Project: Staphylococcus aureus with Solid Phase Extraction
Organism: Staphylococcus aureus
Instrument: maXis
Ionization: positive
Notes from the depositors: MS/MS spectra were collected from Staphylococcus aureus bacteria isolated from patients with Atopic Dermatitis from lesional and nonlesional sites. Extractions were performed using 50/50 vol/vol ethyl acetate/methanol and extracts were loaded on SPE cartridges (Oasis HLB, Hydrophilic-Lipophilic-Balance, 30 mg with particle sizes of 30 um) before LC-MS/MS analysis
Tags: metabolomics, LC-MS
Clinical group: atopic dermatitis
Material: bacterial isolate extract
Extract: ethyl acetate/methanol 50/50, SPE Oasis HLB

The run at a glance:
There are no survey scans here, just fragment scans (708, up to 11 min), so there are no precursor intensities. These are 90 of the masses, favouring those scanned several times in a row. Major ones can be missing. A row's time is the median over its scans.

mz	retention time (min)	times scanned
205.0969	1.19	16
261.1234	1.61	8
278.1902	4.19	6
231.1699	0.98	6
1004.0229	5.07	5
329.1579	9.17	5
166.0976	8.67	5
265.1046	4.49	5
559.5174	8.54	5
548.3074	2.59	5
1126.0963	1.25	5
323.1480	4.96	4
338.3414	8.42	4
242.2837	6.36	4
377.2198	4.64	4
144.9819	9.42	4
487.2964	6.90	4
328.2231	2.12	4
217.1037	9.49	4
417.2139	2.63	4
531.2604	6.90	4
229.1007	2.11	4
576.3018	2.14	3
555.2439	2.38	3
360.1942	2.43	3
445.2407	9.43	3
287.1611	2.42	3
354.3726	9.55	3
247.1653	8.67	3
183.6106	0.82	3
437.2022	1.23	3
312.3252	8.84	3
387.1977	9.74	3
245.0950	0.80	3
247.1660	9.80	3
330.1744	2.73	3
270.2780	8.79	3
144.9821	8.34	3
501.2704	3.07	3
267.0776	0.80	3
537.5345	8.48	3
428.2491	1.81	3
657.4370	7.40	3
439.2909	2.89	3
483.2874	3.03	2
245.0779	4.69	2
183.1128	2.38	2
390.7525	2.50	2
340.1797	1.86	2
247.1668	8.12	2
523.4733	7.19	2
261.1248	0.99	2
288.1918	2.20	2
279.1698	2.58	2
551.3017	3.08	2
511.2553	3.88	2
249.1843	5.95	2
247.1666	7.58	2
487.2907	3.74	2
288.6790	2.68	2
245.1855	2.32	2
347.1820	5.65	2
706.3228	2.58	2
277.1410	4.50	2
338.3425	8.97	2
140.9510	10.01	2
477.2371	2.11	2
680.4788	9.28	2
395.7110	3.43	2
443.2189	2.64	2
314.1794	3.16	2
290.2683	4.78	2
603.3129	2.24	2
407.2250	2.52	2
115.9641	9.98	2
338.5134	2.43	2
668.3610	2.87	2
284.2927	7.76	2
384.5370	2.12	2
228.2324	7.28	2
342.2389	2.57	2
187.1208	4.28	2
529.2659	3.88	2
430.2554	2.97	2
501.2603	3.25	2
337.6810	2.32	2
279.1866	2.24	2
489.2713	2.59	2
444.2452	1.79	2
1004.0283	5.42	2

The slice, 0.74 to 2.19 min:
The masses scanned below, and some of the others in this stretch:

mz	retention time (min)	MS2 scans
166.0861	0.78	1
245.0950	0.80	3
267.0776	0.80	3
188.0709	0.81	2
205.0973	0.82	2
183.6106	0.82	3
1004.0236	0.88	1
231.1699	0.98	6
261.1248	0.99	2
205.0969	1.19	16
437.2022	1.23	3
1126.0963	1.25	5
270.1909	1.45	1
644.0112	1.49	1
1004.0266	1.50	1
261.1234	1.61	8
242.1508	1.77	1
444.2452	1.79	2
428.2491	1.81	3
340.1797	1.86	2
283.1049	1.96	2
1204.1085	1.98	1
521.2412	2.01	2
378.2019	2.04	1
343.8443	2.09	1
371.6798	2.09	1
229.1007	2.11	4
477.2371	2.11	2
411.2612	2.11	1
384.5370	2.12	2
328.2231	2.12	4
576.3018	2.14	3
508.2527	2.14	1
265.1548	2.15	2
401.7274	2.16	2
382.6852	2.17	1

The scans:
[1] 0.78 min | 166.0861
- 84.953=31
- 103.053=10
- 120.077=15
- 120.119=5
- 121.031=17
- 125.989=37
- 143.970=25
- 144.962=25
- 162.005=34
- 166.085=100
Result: Best ion formula, uncertain: C9H12NO2+. Much of the strong signal is not assigned to this ion.

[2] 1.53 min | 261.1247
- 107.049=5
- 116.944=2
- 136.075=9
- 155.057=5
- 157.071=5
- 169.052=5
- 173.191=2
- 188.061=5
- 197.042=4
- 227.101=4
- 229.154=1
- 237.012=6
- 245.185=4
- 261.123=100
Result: Ion formula C14H17N2O3+; adduct and structure open. This scan alone may not settle the call.

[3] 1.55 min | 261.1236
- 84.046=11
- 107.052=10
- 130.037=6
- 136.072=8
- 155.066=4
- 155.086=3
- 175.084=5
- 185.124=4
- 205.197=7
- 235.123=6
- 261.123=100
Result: Ion formula C14H17N2O3+; adduct and structure open. This scan alone may not settle the call.

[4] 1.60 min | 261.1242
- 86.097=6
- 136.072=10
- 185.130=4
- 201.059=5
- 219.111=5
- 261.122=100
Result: Ion formula C14H17N2O3+; adduct and structure open. This scan alone may not settle the call.

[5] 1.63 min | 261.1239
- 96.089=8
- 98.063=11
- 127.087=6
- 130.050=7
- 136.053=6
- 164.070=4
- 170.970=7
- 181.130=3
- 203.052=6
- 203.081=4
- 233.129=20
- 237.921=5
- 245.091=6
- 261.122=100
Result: [M+H]+ of C14H16N2O3; a weak lead is cyclo(tyrosyl-prolyl), O=C1NC(Cc2ccc(O)cc2)C(=O)N2CCCC12 or something close to it. Likely class: Carboxylic acids and derivatives. This scan alone may not settle the call.
Candidates for C14H16N2O3 [M+H]+, with the chance of each: cyclo(tyrosyl-prolyl), O=C1NC(Cc2ccc(O)cc2)C(=O)N2CCCC12 (35%); O=C1NC(C2CC2)C(=O)NC1Cc1ccc(O)cc1 (3%); other (62%)
Assigned peaks: 127.087 = C6H11N2O+ (loss of C8H6O2); 130.050 = C5H8NO3+ (loss of C9H9N); 164.070 = C9H10NO2+ (loss of C5H7NO); 203.081 = C11H11N2O2+ (loss of C3H6O); 233.129 = C13H17N2O2+ (loss of CO); 245.091 = C13H13N2O3+ (loss of CH4); 261.122 = C14H17N2O3+ precursor

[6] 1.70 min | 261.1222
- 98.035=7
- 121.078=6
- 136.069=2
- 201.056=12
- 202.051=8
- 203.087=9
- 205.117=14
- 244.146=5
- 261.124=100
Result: Ion formula C14H17N2O3+; adduct and structure open. This scan alone may not settle the call.

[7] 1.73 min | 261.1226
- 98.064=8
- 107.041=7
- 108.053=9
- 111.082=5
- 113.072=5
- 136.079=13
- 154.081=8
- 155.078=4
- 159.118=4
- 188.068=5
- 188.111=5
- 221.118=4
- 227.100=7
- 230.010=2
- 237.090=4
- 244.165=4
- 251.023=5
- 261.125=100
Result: Ion formula C14H17N2O3+; adduct and structure open. This scan alone may not settle the call.

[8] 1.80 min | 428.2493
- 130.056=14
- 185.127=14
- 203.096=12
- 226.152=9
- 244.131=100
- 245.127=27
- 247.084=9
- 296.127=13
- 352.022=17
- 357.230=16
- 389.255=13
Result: Ion C19H34N5O6+, likely [M+H]+ of C19H33N5O6; structure open. Likely class: Polypeptides. This scan alone may not settle the call.
Candidates for C19H33N5O6 [M+H]+, with the chance of each: CCC(C)C(NC(=O)C(C)N)C(=O)N1CCCC1C(=O)NC(CCC(N)=O)C(=O)O (in silico) (13%); CC(C)CC(NC(=O)C(C)N)C(=O)N1CCCC1C(=O)NC(CCC(N)=O)C(=O)O (in silico) (8%); other (79%)
Assigned peaks: 185.127 = C9H17N2O2+

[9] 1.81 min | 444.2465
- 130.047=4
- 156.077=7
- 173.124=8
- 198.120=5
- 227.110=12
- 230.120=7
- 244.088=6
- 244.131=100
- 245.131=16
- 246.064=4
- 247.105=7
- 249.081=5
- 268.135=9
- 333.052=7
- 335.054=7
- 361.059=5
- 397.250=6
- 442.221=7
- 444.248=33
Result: Ion C19H34N5O7+, likely [M+H]+ of C19H33N5O7; structure open. This scan alone may not settle the call.
Candidates for C19H33N5O7 [M+H]+, with the chance of each: CCC(C)C(NC(=O)C(N)CO)C(=O)N1CCCC1C(=O)NC(CCC(N)=O)C(=O)O (in silico) (7%); CC(C)CC(NC(=O)C(N)CO)C(=O)N1CCCC1C(=O)NC(CCC(N)=O)C(=O)O (in silico) (5%); other (88%)
Assigned peaks: 247.105 = C8H15N4O5+ (loss of C11H19NO2); 249.081 = C7H13N4O6+ (loss of C12H21NO); 444.248 = C19H34N5O7+ precursor

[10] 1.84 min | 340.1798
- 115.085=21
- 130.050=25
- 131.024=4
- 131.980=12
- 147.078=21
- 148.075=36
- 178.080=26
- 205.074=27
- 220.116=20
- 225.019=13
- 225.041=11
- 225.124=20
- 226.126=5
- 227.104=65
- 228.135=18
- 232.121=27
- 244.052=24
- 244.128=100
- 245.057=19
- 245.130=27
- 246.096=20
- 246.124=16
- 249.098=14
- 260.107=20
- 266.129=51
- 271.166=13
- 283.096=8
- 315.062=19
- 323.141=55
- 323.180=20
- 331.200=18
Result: Best ion formula, uncertain: C18H22N5O2+. This scan alone may not settle the call.

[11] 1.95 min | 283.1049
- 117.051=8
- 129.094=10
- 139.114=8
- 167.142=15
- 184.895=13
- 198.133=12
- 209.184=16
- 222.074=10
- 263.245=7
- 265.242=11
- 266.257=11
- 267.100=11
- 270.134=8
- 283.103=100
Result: Ion formula C14H16N2NaO3+; adduct and structure open. Another ion of the same compound would help confirm this.

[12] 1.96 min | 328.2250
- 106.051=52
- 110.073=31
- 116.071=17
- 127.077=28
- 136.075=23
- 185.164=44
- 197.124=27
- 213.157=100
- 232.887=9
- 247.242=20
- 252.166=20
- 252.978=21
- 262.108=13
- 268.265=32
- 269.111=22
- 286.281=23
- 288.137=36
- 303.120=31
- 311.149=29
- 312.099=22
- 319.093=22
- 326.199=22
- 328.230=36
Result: Best ion formula, uncertain: C16H30N3O4+. This scan alone may not settle the call.

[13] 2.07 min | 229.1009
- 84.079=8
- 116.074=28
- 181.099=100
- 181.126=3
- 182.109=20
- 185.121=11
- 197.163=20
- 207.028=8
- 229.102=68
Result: Ion formula C10H17N2O2S+; adduct and structure open. This scan alone may not settle the call.

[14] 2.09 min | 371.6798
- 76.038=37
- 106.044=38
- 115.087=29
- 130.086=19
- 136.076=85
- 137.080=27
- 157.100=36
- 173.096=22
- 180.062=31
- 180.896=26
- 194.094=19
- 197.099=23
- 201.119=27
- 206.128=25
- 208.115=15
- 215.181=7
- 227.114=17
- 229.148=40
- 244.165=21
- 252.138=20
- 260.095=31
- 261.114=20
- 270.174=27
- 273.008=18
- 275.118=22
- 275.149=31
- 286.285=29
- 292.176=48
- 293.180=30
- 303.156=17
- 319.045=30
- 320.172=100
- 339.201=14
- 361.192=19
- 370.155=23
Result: Low-mass fragments fit 115.087 C5H11N2O+, 76.038 C2H6NO2+. No formula scored well. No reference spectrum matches.

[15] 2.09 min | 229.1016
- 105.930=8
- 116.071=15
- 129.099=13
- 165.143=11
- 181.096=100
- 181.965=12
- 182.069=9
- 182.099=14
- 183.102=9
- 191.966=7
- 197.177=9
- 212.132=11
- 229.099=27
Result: [M+H]+ of C10H16N2O2S; a weak lead is cyclo(methionylpropyl), CSCCC1NC(=O)C2CCCN2C1=O or something close to it. Likely class: Carboxylic acids and derivatives. This scan alone may not settle the call.
Assigned peaks: 116.071 = C5H10NO2+ (loss of C5H7NS); 181.096 = C9H13N2O2+ (loss of CH4S); 229.099 = C10H17N2O2S+ precursor

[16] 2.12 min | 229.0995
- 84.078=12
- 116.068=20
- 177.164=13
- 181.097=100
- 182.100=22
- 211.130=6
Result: Ion C10H17N2O2S+, likely [M+H]+ of C10H16N2O2S; structure open. Likely class: Carboxylic acids and derivatives.
Candidates for C10H16N2O2S [M+H]+, with the chance of each: cyclo(methionylpropyl), CSCCC1NC(=O)C2CCCN2C1=O (46%); other (54%)
Assigned peaks: 116.068 = C5H10NO2+ (loss of C5H7NS); 181.097 = C9H13N2O2+ (loss of CH4S)

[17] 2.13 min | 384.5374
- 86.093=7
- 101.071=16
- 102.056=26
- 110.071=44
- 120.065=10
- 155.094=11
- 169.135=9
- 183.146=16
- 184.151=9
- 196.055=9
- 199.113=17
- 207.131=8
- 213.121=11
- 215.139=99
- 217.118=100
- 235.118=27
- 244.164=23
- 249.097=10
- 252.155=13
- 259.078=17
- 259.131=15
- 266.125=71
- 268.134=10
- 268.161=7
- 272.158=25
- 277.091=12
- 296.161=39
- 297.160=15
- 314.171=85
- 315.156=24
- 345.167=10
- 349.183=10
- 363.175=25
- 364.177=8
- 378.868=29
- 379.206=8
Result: Low-mass fragments fit 120.065 C4H10NO3+, 102.056 C4H8NO2+, 101.071 C4H9N2O+. No formula scored well. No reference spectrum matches.

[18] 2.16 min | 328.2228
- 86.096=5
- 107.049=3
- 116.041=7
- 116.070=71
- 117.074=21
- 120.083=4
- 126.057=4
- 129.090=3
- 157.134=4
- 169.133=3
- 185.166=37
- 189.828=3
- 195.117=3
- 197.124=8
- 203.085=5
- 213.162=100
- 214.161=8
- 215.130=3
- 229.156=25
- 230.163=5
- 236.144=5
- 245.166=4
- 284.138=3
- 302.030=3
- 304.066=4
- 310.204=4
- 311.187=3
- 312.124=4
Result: Ion C16H30N3O4+, likely [M+H]+ of C16H29N3O4; structure open. This scan alone may not settle the call.
Candidates for C16H29N3O4 [M+H]+, with the chance of each: Val-Leu-Pro, CC(C)CC(NC(=O)C(N)C(C)C)C(=O)N1CCCC1C(=O)O (17%); Leu-Val-Pro, CC(C)CC(N)C(=O)NC(C(=O)N1CCCC1C(=O)O)C(C)C (15%); Ile-Val-Pro, CCC(C)C(N)C(=O)NC(C(=O)N1CCCC1C(=O)O)C(C)C (14%); Val-Ile-Pro, CCC(C)C(NC(=O)C(N)C(C)C)C(=O)N1CCCC1C(=O)O (7%); other (47%)
Assigned peaks: 86.096 = C5H12N+; 116.070 = C5H10NO2+; 185.166 = C10H21N2O+ (loss of C6H9NO3); 230.163 = C14H20N3+

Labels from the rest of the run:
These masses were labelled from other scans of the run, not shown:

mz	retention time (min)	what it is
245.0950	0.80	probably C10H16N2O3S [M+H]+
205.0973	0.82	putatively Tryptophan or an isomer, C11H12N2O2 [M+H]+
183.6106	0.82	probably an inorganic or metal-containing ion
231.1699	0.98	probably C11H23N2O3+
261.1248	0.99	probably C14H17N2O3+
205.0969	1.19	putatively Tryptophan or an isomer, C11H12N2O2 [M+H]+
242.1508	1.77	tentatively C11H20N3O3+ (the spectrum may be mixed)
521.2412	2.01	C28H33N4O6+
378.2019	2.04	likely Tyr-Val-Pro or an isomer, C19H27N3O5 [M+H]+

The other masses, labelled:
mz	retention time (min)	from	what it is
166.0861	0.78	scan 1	tentatively C9H12NO2+ (the spectrum may be mixed)
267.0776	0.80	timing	probably [M+Na]+ of the molecule that gives 245.0950 (C10H16N2O3S)
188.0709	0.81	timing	probably [M+H-NH3]+ of the molecule that gives 205.0973 (putatively Tryptophan or an isomer)
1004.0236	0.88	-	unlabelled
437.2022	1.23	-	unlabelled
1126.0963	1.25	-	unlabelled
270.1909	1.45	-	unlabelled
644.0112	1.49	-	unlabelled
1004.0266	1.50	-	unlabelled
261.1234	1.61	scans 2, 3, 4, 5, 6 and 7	tentatively cyclo(tyrosyl-prolyl) or an isomer, C14H16N2O3 [M+H]+
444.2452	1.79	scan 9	probably C19H33N5O7 [M+H]+
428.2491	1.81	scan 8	probably C19H33N5O6 [M+H]+
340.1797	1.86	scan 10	tentatively C18H22N5O2+
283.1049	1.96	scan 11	probably C14H16N2NaO3+
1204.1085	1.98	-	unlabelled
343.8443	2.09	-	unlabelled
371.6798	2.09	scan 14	unlabelled
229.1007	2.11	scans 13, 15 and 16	tentatively cyclo(methionylpropyl) or an isomer, C10H16N2O2S [M+H]+
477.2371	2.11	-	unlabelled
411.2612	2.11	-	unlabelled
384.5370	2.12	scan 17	unlabelled
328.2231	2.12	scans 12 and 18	probably C16H29N3O4 [M+H]+
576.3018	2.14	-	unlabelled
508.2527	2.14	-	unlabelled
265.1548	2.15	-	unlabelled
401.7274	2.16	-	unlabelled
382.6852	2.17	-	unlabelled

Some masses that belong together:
- At 0.80 min, 2 masses probably come from one molecule, C10H16N2O3S: 245.0950 [M+H]+ and 267.0776 [M+Na]+.
- At 0.82 min, 2 masses probably come from one molecule, putatively Tryptophan or an isomer (C11H12N2O2): 205.0973 [M+H]+ and 188.0709 [M+H-NH3]+.